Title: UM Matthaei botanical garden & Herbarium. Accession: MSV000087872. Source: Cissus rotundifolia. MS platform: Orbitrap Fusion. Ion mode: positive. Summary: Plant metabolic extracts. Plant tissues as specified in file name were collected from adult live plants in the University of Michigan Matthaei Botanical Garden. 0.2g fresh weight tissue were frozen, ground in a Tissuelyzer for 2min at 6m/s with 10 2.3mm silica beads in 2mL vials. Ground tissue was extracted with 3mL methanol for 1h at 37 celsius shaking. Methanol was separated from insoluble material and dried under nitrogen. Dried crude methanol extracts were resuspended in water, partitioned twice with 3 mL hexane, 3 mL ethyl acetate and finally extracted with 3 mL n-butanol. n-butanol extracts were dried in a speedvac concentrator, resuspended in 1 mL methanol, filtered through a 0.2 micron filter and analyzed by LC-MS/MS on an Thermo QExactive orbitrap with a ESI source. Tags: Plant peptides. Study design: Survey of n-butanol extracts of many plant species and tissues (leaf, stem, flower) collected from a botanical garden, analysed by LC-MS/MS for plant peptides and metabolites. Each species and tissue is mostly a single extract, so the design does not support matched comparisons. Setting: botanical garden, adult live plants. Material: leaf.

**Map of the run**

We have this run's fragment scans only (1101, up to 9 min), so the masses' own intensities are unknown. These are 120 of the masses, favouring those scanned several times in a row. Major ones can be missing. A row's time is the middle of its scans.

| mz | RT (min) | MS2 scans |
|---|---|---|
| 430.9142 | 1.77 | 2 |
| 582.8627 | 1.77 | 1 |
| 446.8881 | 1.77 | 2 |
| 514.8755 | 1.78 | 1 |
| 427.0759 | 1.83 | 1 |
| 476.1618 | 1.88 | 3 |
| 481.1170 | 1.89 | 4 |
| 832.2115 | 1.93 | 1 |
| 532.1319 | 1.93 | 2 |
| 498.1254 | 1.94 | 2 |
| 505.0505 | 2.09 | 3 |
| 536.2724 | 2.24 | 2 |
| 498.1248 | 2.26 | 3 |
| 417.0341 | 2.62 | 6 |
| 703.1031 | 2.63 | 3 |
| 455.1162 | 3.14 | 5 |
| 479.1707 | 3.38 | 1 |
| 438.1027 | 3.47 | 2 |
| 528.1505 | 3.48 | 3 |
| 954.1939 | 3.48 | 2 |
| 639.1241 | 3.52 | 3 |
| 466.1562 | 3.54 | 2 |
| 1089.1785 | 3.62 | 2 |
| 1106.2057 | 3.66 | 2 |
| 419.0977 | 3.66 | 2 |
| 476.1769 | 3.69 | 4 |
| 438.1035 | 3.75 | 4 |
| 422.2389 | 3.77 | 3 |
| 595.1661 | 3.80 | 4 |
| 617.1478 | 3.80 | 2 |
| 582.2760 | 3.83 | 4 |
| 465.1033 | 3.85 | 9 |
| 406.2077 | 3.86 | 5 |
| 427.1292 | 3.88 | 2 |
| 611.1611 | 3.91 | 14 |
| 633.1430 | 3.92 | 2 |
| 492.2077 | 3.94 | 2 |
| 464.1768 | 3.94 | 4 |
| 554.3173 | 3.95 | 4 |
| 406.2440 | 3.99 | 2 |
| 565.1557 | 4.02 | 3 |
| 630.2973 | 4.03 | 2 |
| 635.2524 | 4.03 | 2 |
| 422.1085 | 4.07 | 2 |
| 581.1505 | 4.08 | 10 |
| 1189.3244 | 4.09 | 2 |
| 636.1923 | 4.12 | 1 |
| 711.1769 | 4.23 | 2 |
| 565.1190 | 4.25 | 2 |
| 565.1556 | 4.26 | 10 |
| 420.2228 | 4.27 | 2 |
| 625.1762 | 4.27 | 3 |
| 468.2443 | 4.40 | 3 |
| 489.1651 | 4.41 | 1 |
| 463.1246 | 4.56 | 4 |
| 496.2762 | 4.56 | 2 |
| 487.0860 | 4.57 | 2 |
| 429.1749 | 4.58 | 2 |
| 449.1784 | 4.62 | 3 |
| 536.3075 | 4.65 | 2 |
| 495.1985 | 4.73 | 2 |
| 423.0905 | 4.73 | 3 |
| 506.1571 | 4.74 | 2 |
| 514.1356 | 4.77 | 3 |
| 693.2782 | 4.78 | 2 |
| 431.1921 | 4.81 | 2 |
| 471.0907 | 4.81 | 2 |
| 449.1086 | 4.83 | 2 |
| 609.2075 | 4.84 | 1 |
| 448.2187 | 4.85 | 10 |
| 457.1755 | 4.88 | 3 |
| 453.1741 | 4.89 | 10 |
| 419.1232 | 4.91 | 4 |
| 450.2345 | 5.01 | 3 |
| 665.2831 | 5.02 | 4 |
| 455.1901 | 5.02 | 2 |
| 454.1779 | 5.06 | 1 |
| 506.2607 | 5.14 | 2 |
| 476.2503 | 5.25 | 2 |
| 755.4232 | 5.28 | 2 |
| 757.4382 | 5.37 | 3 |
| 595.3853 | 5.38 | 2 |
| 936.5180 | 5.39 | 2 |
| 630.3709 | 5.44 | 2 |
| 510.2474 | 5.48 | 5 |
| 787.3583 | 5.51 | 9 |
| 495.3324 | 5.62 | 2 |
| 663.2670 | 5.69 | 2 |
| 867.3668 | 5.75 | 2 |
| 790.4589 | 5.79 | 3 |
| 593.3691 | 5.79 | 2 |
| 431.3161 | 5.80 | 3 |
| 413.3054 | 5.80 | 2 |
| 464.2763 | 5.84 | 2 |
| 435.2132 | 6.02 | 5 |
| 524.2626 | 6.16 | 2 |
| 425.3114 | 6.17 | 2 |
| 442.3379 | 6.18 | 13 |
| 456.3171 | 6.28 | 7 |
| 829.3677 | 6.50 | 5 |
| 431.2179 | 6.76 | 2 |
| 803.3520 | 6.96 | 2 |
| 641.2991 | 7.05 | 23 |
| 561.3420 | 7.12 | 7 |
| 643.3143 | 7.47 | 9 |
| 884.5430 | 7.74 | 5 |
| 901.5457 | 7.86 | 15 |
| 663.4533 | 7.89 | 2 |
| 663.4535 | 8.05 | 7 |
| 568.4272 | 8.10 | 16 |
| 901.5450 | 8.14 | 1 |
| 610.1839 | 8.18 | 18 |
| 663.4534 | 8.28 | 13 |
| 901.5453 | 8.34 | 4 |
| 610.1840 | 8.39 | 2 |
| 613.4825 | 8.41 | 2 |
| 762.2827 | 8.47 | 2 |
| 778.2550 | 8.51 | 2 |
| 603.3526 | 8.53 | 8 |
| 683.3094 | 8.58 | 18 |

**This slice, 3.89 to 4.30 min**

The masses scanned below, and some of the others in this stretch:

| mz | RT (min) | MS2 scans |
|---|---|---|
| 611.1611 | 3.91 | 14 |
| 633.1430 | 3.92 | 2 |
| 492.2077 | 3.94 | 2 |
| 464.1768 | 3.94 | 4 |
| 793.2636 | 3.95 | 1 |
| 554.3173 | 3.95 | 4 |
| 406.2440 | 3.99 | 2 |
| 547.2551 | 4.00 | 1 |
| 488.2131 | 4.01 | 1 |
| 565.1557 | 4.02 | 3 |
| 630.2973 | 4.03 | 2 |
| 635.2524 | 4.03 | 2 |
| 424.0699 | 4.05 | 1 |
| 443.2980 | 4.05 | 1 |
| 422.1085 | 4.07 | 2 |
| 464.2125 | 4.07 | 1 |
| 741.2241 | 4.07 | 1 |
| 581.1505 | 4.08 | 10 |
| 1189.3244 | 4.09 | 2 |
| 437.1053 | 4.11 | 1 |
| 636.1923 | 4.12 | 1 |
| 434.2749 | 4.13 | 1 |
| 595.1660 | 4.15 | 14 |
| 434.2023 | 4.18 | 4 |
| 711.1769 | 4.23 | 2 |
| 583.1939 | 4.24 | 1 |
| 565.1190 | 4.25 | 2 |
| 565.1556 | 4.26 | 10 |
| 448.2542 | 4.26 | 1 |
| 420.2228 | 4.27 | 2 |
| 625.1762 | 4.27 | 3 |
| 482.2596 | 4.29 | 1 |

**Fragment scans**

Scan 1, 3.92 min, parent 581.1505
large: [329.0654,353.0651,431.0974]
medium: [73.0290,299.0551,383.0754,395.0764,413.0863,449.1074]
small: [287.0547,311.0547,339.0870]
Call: The ion is C26H29O15+.
Fragment ions:
73.0290 C3H5O2+
287.0547 C15H11O6+
299.0551 C16H11O6+
311.0547 C17H11O6+
329.0654 C17H13O7+
339.0870 C19H15O6+
353.0651 C19H13O7+
383.0754 C20H15O8+
413.0863 C21H17O9+
431.0974 C21H19O10+
449.1074 C21H21O11+

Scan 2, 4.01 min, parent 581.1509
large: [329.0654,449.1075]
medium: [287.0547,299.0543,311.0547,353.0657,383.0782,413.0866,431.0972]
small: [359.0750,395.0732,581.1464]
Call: The ion is C26H29O15+.
Fragment ions:
287.0547 C15H11O6+
299.0543 C16H11O6+
311.0547 C17H11O6+
329.0654 C17H13O7+
353.0657 C19H13O7+
359.0750 C18H15O8+
413.0866 C21H17O9+
431.0972 C21H19O10+
449.1075 C21H21O11+
581.1464 C26H29O15+ (precursor)

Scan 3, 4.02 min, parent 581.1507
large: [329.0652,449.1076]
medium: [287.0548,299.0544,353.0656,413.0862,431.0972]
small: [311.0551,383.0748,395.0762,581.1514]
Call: The ion is C26H29O15+.
Fragment ions:
287.0548 C15H11O6+
299.0544 C16H11O6+
311.0551 C17H11O6+
329.0652 C17H13O7+
353.0656 C19H13O7+
413.0862 C21H17O9+
431.0972 C21H19O10+
449.1076 C21H21O11+
581.1514 C26H29O15+ (precursor)

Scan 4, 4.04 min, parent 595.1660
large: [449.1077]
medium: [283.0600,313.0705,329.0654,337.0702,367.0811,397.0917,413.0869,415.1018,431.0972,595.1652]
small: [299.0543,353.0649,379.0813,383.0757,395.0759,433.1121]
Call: The ion is C27H31O15+.
Fragment ions:
283.0600 C16H11O5+
299.0543 C16H11O6+
313.0705 C17H13O6+
329.0654 C17H13O7+
337.0702 C19H13O6+
353.0649 C19H13O7+
367.0811 C20H15O7+
383.0757 C20H15O8+
397.0917 C21H17O8+
413.0869 C21H17O9+
415.1018 C21H19O9+
431.0972 C21H19O10+
433.1121 C21H21O10+
449.1077 C21H21O11+
595.1652 C27H31O15+ (precursor)

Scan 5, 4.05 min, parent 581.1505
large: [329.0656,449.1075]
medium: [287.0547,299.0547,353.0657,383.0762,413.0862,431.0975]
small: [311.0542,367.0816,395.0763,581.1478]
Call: The ion is C26H29O15+.
Fragment ions:
287.0547 C15H11O6+
299.0547 C16H11O6+
311.0542 C17H11O6+
329.0656 C17H13O7+
353.0657 C19H13O7+
367.0816 C20H15O7+
383.0762 C20H15O8+
413.0862 C21H17O9+
431.0975 C21H19O10+
449.1075 C21H21O11+
581.1478 C26H29O15+ (precursor)

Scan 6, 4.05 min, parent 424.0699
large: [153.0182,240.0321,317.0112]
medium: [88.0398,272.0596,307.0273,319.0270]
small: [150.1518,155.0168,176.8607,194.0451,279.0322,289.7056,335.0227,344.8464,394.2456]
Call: C18H18NO9S+; most likely C18H17NO9S as [M+H]+. No structure assigned.
Chance of each structure for C18H17NO9S [M+H]+:
0.11 NC(CSc1c(C2Oc3cc(O)cc(O)c3C(=O)C2O)ccc(O)c1O)C(=O)O (in silico)
0.03 NC(CSc1cc(C2Oc3cc(O)cc(O)c3C(=O)C2O)cc(O)c1O)C(=O)O (in silico)
0.86 not listed
Fragment ions:
88.0398 C3H6NO2+
153.0182 C7H5O4+
155.0168 C7H7O2S+
194.0451 C9H8NO4+
240.0321 C10H10NO4S+
272.0596 C11H14NO5S+
279.0322 C13H11O5S+
307.0273 C14H11O6S+
317.0112 C15H9O6S+
319.0270 C15H11O6S+
335.0227 C15H11O7S+ (loss of C3H7NO2)

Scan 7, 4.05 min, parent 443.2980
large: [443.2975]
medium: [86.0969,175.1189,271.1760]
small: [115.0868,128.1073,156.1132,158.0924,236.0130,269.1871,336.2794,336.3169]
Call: C20H39N6O5+; most likely C20H38N6O5 as [M+H]+. No structure assigned.
Chance of each structure for C20H38N6O5 [M+H]+:
0.10 Leupeptin acid, CC(=O)NC(CC(C)C)C(=O)NC(CC(C)C)C(=O)NC(CCCN=C(N)N)C(=O)O
0.90 not listed
Fragment ions:
86.0969 C5H12N+
115.0868 C5H11N2O+
128.1073 C7H14NO+
156.1132 C7H14N3O+
158.0924 C6H12N3O2+
175.1189 C6H15N4O2+
269.1871 C14H25N2O3+
271.1760 C12H23N4O3+
443.2975 C20H39N6O5+ (precursor)

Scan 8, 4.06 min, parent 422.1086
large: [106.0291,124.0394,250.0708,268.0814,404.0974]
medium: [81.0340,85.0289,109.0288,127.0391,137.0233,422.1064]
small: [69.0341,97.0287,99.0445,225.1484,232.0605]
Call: C19H20NO10+; most likely C19H19NO10 as [M+H]+. No structure assigned.
Fragment ions:
69.0341 C4H5O+
81.0340 C5H5O+
85.0289 C4H5O2+
97.0287 C5H5O2+
99.0445 C5H7O2+
106.0291 C6H4NO+
109.0288 C6H5O2+
124.0394 C6H6NO2+
127.0391 C6H7O3+
137.0233 C7H5O3+
232.0605 C12H10NO4+
250.0708 C12H12NO5+
268.0814 C12H14NO6+
404.0974 C19H18NO9+ (loss of H2O)
422.1064 C19H20NO10+ (precursor)

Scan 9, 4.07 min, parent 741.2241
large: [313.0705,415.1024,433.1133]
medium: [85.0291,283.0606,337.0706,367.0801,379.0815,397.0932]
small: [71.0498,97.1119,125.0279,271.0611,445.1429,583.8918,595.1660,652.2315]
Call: Tentatively 7-O-[alpha-rhamnosyl-(1->2)-glucosyl]isovitexin, CC1OC(OC2C(Oc3cc4oc(-c5ccc(O)cc5)cc(=O)c4c(O)c3C3OC(CO)C(O)C(O)C3O)OC(CO)C(O)C2O)C(O)C(O)C1O or a related isomer (C33H40O19, [M+H]+).
Chance of each structure for C33H40O19 [M+H]+:
0.21 7-O-[alpha-rhamnosyl-(1->2)-glucosyl]isovitexin, CC1OC(OC2C(Oc3cc4oc(-c5ccc(O)cc5)cc(=O)c4c(O)c3C3OC(CO)C(O)C(O)C3O)OC(CO)C(O)C2O)C(O)C(O)C1O
0.04 CC1OC(OCC2OC(Oc3cc4oc(-c5ccc(O)cc5)cc(=O)c4c(O)c3C3OC(CO)C(O)C(O)C3O)C(O)C(O)C2O)C(O)C(O)C1O
0.75 not listed
Fragment ions:
71.0498 C4H7O+
85.0291 C4H5O2+
271.0611 C15H11O5+
283.0606 C16H11O5+
313.0705 C17H13O6+
337.0706 C19H13O6+
367.0801 C20H15O7+
379.0815 C21H15O7+
397.0932 C21H17O8+
415.1024 C21H19O9+
433.1133 C21H21O10+
595.1660 C27H31O15+

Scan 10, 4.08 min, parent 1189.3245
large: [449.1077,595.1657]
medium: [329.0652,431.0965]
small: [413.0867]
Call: The ion is C54H61O30+.
Fragment ions:
329.0652 C17H13O7+
413.0867 C21H17O9+
431.0965 C21H19O10+
449.1077 C21H21O11+

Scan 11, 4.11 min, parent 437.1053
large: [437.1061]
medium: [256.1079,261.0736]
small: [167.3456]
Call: Tentative composition C18H22NaO11+. Another ion of the same compound would help confirm this.
Fragment ions:
256.1079 C14H17NaO3+•
261.0736 C12H14NaO5+
437.1061 C18H22NaO11+ (precursor)

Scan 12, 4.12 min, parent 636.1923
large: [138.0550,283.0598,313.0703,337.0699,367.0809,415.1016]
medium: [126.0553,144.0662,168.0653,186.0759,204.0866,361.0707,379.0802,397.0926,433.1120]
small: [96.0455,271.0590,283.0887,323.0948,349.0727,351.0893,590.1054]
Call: C29H34NO15+; most likely C29H33NO15 as [M+H]+. No structure assigned. Class: Flavonoids.
Chance of each structure for C29H33NO15 [M+H]+:
0.14 CC(=O)NC1C(OC2C(c3c(O)cc4oc(-c5ccc(O)cc5)cc(=O)c4c3O)OC(CO)C(O)C2O)OC(CO)C(O)C1O (in silico)
0.05 CC(=O)NC1C(Oc2cc3oc(-c4ccc(O)cc4)cc(=O)c3c(O)c2C2OC(CO)C(O)C(O)C2O)OC(CO)C(O)C1O (in silico)
0.81 not listed
Fragment ions:
126.0553 C6H8NO2+
138.0550 C7H8NO2+
144.0662 C6H10NO3+
168.0653 C8H10NO3+
186.0759 C8H12NO4+
204.0866 C8H14NO5+
283.0598 C16H11O5+
313.0703 C17H13O6+
337.0699 C19H13O6+
367.0809 C20H15O7+
379.0802 C21H15O7+
397.0926 C21H17O8+
415.1016 C21H19O9+
433.1120 C21H21O10+

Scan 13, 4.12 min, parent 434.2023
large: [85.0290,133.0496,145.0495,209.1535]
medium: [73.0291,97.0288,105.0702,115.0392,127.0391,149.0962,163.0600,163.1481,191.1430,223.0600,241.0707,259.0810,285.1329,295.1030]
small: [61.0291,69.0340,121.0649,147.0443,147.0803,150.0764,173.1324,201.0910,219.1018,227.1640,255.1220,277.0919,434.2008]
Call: Likely Phenylethyl primeveroside, OC1COC(OCC2OC(OCCc3ccccc3)C(O)C(O)C2O)C(O)C1O or a close isomer (C19H28O10, [M+NH4]+).
Fragment ions:
61.0291 C2H5O2+
69.0340 C4H5O+
73.0291 C3H5O2+
85.0290 C4H5O2+
97.0288 C5H5O2+
105.0702 C8H9+
115.0392 C5H7O3+
121.0649 C8H9O+
127.0391 C6H7O3+
133.0496 C5H9O4+
145.0495 C6H9O4+
147.0443 C9H7O2+
147.0803 C10H11O+
149.0962 C10H13O+
150.0764 C5H12NO4+
163.0600 C6H11O5+
163.1481 C12H19+
173.1324 C13H17+
191.1430 C13H19O+
201.0910 C13H13O2+
209.1535 C13H21O2+
219.1018 C13H15O3+
223.0600 C11H11O5+
227.1640 C13H23O3+
241.0707 C11H13O6+
255.1220 C13H19O5+
259.0810 C11H15O7+
277.0919 C11H17O8+
285.1329 C14H21O6+
295.1030 C11H19O9+
434.2008 C19H32NO10+ (precursor)

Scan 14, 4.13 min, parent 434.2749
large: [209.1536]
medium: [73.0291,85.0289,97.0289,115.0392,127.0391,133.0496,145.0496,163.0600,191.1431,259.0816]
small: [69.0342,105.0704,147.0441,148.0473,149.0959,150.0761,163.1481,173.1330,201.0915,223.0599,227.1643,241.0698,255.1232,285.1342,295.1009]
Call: Tentative composition C21H40NO8+.
Fragment ions:
69.0342 C4H5O+
73.0291 C3H5O2+
85.0289 C4H5O2+
97.0289 C5H5O2+
105.0704 C8H9+
115.0392 C5H7O3+
127.0391 C6H7O3+
133.0496 C5H9O4+
145.0496 C6H9O4+
147.0441 C9H7O2+
149.0959 C10H13O+
150.0761 C5H12NO4+
163.0600 C6H11O5+
163.1481 C12H19+
173.1330 C13H17+
191.1431 C13H19O+
201.0915 C13H13O2+
209.1536 C13H21O2+
223.0599 C11H11O5+
227.1643 C13H23O3+

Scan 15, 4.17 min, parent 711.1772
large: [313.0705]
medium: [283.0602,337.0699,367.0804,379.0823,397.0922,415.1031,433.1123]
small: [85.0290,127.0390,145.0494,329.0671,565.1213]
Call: C31H35O19+; most likely C31H34O19 as [M+H]+. No structure assigned.
Chance of each structure for C31H34O19 [M+H]+:
0.20 O=C(CC(O)C(=O)O)OCC1OC(Oc2cc3oc(-c4ccc(O)cc4)cc(=O)c3c(O)c2C2OC(CO)C(O)C(O)C2O)C(O)C(O)C1O
0.05 O=C(O)CC(O)C(=O)OCC1OC(Oc2cc3oc(-c4ccc(O)cc4)cc(=O)c3c(O)c2C2OC(CO)C(O)C(O)C2O)C(O)C(O)C1O (in silico)
0.75 not listed
Fragment ions:
85.0290 C4H5O2+
127.0390 C6H7O3+
145.0494 C6H9O4+
283.0602 C16H11O5+
313.0705 C17H13O6+
329.0671 C17H13O7+
337.0699 C19H13O6+
367.0804 C20H15O7+
379.0823 C21H15O7+
397.0922 C21H17O8+
415.1031 C21H19O9+
433.1123 C21H21O10+
565.1213 C25H25O15+

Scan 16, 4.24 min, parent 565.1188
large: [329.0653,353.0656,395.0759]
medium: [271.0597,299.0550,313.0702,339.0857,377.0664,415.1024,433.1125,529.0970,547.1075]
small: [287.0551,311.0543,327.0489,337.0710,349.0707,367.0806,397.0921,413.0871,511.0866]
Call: C25H25O15+; most likely C25H24O15 as [M+H]+. No structure assigned.
Fragment ions:
271.0597 C15H11O5+
287.0551 C15H11O6+
299.0550 C16H11O6+
311.0543 C17H11O6+
313.0702 C17H13O6+
327.0489 C17H11O7+
329.0653 C17H13O7+
337.0710 C19H13O6+
339.0857 C19H15O6+
349.0707 C20H13O6+
353.0656 C19H13O7+
367.0806 C20H15O7+
395.0759 C21H15O8+
397.0921 C21H17O8+
413.0871 C21H17O9+
415.1024 C21H19O9+
433.1125 C21H21O10+
511.0866 C25H19O12+ (loss of 3 H2O)
529.0970 C25H21O13+ (loss of 2 H2O)
547.1075 C25H23O14+ (loss of H2O)

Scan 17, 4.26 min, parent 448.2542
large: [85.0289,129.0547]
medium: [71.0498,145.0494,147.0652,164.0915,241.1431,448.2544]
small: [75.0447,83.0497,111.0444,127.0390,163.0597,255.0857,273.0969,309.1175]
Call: Tentative composition C21H38NO9+.
Fragment ions:
71.0498 C4H7O+
75.0447 C3H7O2+
83.0497 C5H7O+
85.0289 C4H5O2+
111.0444 C6H7O2+
127.0390 C6H7O3+
129.0547 C6H9O3+
145.0494 C6H9O4+
147.0652 C6H11O4+
163.0597 C6H11O5+
164.0915 C6H14NO4+
241.1431 C13H21O4+
273.0969 C12H17O7+
309.1175 C12H21O9+
448.2544 C21H38NO9+ (precursor)

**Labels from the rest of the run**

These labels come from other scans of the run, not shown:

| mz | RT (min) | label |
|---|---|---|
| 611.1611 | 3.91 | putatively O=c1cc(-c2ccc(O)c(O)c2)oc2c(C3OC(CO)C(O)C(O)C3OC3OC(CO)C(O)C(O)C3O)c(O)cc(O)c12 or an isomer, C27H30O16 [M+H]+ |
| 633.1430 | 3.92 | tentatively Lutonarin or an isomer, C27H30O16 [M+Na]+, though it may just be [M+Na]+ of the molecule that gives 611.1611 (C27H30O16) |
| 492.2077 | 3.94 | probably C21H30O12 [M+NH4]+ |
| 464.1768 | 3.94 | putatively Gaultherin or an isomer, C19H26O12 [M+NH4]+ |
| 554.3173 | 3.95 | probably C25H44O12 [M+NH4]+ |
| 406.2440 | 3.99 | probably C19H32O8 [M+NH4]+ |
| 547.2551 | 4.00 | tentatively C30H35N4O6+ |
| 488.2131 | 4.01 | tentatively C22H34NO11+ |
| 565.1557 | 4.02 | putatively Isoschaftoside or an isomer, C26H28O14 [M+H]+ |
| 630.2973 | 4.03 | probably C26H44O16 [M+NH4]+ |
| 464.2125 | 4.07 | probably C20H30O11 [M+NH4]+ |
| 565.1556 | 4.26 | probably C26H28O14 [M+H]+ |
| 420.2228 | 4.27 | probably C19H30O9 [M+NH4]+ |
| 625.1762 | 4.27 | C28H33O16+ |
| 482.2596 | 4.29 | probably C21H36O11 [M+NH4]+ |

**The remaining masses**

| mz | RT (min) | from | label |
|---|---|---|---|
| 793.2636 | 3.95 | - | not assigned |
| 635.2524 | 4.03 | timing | probably [M+Na]+ of the molecule that gives 630.2973 (C26H44O16) |
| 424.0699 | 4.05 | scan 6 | probably C18H17NO9S [M+H]+ |
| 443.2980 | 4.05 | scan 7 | probably C20H38N6O5 [M+H]+ |
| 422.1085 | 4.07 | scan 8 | probably C19H19NO10 [M+H]+ |
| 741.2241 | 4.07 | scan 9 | tentatively 7-O-[alpha-rhamnosyl-(1->2)-glucosyl]isovitexin or an isomer, C33H40O19 [M+H]+ |
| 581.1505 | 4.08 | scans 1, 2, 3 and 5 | C26H29O15+ |
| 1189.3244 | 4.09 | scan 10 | C54H61O30+ |
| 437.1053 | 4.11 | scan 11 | tentatively C18H22NaO11+ |
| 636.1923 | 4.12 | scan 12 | probably C29H33NO15 [M+H]+ |
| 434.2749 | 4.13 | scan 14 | tentatively C21H40NO8+ |
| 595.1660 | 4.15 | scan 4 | C27H31O15+ |
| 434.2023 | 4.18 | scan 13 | likely Phenylethyl primeveroside or an isomer, C19H28O10 [M+NH4]+ |
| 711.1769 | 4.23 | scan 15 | probably C31H34O19 [M+H]+ |
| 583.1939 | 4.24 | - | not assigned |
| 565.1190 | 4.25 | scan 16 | probably C25H24O15 [M+H]+ |
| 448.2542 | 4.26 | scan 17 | tentatively C21H38NO9+ |

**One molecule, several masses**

- At 4.03 min, 2 masses probably come from one molecule, C26H44O16: 630.2973 [M+NH4]+ and 635.2524 [M+Na]+.